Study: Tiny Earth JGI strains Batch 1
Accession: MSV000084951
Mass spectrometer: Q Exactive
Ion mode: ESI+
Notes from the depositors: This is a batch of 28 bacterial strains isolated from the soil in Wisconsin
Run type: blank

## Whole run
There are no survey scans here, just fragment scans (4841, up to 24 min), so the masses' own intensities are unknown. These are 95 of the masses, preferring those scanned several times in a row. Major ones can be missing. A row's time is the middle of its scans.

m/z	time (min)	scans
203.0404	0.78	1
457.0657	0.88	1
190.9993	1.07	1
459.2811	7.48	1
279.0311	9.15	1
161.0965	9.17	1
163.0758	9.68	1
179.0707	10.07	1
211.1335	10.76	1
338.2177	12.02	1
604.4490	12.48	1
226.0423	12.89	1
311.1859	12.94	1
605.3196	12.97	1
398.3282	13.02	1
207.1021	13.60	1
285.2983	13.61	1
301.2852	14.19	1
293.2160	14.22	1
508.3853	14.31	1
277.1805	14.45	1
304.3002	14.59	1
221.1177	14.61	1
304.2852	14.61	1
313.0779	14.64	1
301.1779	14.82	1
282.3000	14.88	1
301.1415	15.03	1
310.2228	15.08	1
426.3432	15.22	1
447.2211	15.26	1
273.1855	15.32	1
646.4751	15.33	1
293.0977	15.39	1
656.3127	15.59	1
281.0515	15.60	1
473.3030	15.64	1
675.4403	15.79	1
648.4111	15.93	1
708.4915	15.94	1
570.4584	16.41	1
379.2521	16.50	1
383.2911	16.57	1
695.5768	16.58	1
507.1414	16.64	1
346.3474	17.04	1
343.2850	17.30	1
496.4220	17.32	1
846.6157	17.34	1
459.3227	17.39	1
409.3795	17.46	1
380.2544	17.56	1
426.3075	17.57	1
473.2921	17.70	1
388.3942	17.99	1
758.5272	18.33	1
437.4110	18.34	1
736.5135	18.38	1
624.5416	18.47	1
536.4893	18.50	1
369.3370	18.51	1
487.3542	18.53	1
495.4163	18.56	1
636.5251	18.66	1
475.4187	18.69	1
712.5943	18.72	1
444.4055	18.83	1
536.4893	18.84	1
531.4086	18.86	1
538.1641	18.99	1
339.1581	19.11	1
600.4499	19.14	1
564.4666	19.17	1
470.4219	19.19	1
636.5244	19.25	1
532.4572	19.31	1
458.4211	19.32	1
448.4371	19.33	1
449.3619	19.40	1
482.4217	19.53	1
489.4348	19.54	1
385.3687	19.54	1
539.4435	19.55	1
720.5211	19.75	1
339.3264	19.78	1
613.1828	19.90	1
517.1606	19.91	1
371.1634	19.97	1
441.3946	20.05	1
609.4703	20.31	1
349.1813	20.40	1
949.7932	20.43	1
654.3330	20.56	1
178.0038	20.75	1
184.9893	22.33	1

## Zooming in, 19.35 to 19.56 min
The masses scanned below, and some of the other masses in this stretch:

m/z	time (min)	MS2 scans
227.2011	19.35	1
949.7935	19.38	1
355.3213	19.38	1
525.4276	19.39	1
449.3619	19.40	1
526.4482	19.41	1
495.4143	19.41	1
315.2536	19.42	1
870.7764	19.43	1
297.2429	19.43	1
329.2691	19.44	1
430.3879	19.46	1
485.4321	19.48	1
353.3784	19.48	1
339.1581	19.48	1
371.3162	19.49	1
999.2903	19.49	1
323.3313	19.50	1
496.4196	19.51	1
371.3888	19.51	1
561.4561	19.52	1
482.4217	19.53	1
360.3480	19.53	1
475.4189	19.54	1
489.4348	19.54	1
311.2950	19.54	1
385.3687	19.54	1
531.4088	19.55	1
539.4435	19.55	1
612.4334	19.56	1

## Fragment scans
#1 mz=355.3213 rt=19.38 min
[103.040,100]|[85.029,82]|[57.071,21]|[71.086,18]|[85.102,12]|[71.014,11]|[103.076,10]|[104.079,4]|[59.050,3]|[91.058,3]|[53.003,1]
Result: Ion formula C22H43O3+; adduct and structure open. (p = 0.99)

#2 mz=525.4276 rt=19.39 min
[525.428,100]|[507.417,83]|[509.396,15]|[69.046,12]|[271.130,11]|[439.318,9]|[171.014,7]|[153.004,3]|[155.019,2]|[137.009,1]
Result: Level 4: C30H56N2O5 | [M+H]+.

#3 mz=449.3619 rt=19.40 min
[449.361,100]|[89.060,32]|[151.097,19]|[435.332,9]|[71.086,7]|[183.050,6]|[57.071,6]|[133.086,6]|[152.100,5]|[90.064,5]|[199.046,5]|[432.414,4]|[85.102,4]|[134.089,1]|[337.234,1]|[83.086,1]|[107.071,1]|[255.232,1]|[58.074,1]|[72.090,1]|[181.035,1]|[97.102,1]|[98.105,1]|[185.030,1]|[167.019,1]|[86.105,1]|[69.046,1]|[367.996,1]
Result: By mass alone: 133.086 C6H13O3+, 89.060 C4H9O2+, 85.102 C6H13+, 71.086 C5H11+, 57.071 C4H9+. Often a marker: 133.086 (polyethylene glycol unit), 89.060 (polyethylene glycol unit); isomers are possible. No formula scored well. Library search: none.

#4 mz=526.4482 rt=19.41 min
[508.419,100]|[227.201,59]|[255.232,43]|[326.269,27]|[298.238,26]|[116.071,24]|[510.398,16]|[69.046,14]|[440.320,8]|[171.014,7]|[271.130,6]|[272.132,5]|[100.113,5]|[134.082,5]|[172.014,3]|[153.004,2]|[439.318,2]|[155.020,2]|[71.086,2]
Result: By mass alone: 116.071 C5H10NO2+, 69.046 C3H5N2+. No formula scored well. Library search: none.

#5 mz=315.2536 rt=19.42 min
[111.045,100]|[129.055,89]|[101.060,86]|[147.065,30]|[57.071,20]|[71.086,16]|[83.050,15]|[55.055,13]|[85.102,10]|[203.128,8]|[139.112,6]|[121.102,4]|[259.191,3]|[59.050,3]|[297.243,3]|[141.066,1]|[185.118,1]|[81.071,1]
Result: Ion formula C18H35O4+; adduct and structure open. (p = 1.00)

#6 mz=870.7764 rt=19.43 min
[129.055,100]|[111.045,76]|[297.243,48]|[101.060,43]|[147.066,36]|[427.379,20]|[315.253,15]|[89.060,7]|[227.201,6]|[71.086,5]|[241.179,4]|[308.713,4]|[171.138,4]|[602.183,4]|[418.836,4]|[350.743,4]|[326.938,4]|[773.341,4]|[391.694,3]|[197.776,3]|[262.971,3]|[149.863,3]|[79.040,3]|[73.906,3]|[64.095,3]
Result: By mass alone: 129.055 C6H9O3+, 111.045 C6H7O2+, 101.060 C5H9O2+, 89.060 C4H9O2+, 71.086 C5H11+. No formula scored well. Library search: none.

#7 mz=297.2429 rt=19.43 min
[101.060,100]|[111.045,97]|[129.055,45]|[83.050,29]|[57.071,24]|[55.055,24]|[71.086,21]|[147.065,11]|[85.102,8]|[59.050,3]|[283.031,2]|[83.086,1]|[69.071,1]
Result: Ion formula C18H33O3+; adduct and structure open. (p = 0.98)

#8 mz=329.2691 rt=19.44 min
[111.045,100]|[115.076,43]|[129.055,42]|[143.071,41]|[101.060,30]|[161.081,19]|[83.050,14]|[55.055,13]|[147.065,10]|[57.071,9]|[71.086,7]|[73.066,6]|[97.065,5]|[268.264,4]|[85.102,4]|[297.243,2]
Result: Tentatively 6-O-dodecyl 1-O-methyl hexanedioate, CCCCCCCCCCCCOC(=O)CCCCC(=O)OC or a related isomer (C19H36O4, [M+H]+). (p = 0.62)

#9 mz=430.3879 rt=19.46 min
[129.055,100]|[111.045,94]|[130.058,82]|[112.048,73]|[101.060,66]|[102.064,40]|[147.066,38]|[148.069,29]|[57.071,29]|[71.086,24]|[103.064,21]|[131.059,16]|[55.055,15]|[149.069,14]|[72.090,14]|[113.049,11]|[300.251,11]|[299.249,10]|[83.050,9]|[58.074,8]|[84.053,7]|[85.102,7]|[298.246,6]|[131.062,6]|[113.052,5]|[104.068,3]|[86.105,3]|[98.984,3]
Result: By mass alone: 129.055 C6H9O3+, 111.045 C6H7O2+, 101.060 C5H9O2+, 71.086 C5H11+, 57.071 C4H9+. No formula scored well. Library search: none.

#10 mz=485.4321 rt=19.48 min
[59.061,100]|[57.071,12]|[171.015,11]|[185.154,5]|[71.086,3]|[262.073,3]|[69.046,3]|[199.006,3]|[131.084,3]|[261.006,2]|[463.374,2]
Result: By mass alone: 59.061 C2H7N2+. Candidate ion formulas, none certain: C28H57N2O4+ 0.50. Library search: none.

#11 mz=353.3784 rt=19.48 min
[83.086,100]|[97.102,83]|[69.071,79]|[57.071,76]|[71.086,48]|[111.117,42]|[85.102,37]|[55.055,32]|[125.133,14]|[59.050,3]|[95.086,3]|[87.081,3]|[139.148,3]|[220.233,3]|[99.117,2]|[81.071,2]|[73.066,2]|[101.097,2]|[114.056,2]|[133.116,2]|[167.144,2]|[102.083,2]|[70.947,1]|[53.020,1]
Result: A weak lead: FOH 24:1, C24H48O, [M+H]+. (p = 0.56)

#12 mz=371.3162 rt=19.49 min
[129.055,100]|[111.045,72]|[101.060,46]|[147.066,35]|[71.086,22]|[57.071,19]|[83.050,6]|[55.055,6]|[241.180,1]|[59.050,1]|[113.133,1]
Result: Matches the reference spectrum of Di(2-ethylhexyl) adipate. Formula C22H42O4, ion [M+H]+, structure CCCCC(CC)COC(=O)CCCCC(=O)OCC(CC)CCCC.

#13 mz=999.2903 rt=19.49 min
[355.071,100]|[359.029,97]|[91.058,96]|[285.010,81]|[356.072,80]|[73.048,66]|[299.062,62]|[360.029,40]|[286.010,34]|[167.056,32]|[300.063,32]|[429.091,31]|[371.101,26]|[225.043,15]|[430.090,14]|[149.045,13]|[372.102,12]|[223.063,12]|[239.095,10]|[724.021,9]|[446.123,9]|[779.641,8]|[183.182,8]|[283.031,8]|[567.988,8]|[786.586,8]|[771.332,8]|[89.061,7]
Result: Likely siloxane background ion. (p = 0.95)

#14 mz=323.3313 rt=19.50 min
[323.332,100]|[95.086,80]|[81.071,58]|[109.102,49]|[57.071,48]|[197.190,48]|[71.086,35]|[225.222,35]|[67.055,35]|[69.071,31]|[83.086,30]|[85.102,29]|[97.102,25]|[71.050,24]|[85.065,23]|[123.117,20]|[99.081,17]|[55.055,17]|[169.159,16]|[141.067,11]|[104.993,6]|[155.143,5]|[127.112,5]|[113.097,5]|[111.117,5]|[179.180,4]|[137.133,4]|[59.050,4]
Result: Ion formula C22H43O+; adduct and structure open. (p = 0.99)

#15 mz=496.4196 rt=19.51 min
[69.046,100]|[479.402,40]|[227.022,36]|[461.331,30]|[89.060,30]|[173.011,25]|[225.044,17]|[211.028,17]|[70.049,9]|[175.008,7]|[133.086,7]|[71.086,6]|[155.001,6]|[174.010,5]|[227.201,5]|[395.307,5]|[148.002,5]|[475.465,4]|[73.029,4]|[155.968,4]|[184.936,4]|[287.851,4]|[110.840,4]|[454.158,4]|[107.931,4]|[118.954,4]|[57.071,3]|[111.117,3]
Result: By mass alone: 89.060 C4H9O2+, 71.086 C5H11+, 69.046 C3H5N2+. Often a marker: 89.060 (polyethylene glycol unit); isomers are possible. No formula scored well. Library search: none.

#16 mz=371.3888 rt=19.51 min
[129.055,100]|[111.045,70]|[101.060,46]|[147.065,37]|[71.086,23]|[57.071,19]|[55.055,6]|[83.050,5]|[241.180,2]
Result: By mass alone: 129.055 C6H9O3+, 111.045 C6H7O2+, 101.060 C5H9O2+, 71.086 C5H11+, 57.071 C4H9+. No formula scored well. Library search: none.

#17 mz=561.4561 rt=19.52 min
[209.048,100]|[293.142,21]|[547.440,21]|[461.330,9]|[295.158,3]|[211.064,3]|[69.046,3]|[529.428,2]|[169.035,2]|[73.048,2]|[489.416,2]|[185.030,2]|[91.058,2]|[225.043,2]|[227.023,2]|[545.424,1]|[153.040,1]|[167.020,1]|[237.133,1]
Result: Candidate ion formulas, none certain: C32H65O5S+ 0.20. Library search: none.

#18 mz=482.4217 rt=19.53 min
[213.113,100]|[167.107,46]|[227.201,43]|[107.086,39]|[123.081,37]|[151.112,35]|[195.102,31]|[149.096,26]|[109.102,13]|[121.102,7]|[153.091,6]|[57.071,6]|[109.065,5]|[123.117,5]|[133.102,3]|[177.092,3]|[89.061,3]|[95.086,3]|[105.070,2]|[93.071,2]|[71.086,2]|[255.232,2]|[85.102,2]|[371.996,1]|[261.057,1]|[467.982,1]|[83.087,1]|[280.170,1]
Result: Precursor ion composition C29H56NO4+; no structure assigned.

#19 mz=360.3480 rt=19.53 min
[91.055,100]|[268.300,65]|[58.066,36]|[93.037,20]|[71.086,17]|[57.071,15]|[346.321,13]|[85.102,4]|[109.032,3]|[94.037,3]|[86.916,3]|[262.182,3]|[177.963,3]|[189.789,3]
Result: Ion formula C21H46NO3+; adduct and structure open. (p = 0.96)

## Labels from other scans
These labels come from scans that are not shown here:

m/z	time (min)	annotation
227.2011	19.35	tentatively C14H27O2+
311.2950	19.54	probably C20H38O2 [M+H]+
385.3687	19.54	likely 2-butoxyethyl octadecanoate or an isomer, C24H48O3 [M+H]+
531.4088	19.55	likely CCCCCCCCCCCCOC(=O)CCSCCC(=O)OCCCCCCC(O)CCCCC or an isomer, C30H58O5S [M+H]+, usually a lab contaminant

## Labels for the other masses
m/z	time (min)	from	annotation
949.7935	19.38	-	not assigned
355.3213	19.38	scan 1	C22H43O3+
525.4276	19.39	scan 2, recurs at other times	probably C30H56N2O5 [M+H]+ (perhaps background, or a peak's tail)
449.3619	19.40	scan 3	not assigned
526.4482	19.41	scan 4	not assigned
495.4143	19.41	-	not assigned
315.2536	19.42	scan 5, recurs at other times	C18H35O4+ (perhaps background, or a peak's tail)
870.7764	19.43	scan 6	not assigned
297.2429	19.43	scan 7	C18H33O3+
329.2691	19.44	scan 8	tentatively 6-O-dodecyl 1-O-methyl hexanedioate or an isomer, C19H36O4 [M+H]+
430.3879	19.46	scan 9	not assigned
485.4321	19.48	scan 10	not assigned
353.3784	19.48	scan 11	tentatively FOH 24:1, C24H48O [M+H]+
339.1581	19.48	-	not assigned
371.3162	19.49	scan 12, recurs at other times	putatively Di(2-ethylhexyl) adipate, C22H42O4 [M+H]+, usually a lab contaminant (perhaps background, or a peak's tail)
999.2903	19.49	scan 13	probably a siloxane background ion
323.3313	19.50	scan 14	C22H43O+
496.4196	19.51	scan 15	not assigned
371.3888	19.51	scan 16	not assigned
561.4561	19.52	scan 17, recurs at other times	not assigned (perhaps background, or a peak's tail)
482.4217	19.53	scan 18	C29H56NO4+
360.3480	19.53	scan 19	C21H46NO3+
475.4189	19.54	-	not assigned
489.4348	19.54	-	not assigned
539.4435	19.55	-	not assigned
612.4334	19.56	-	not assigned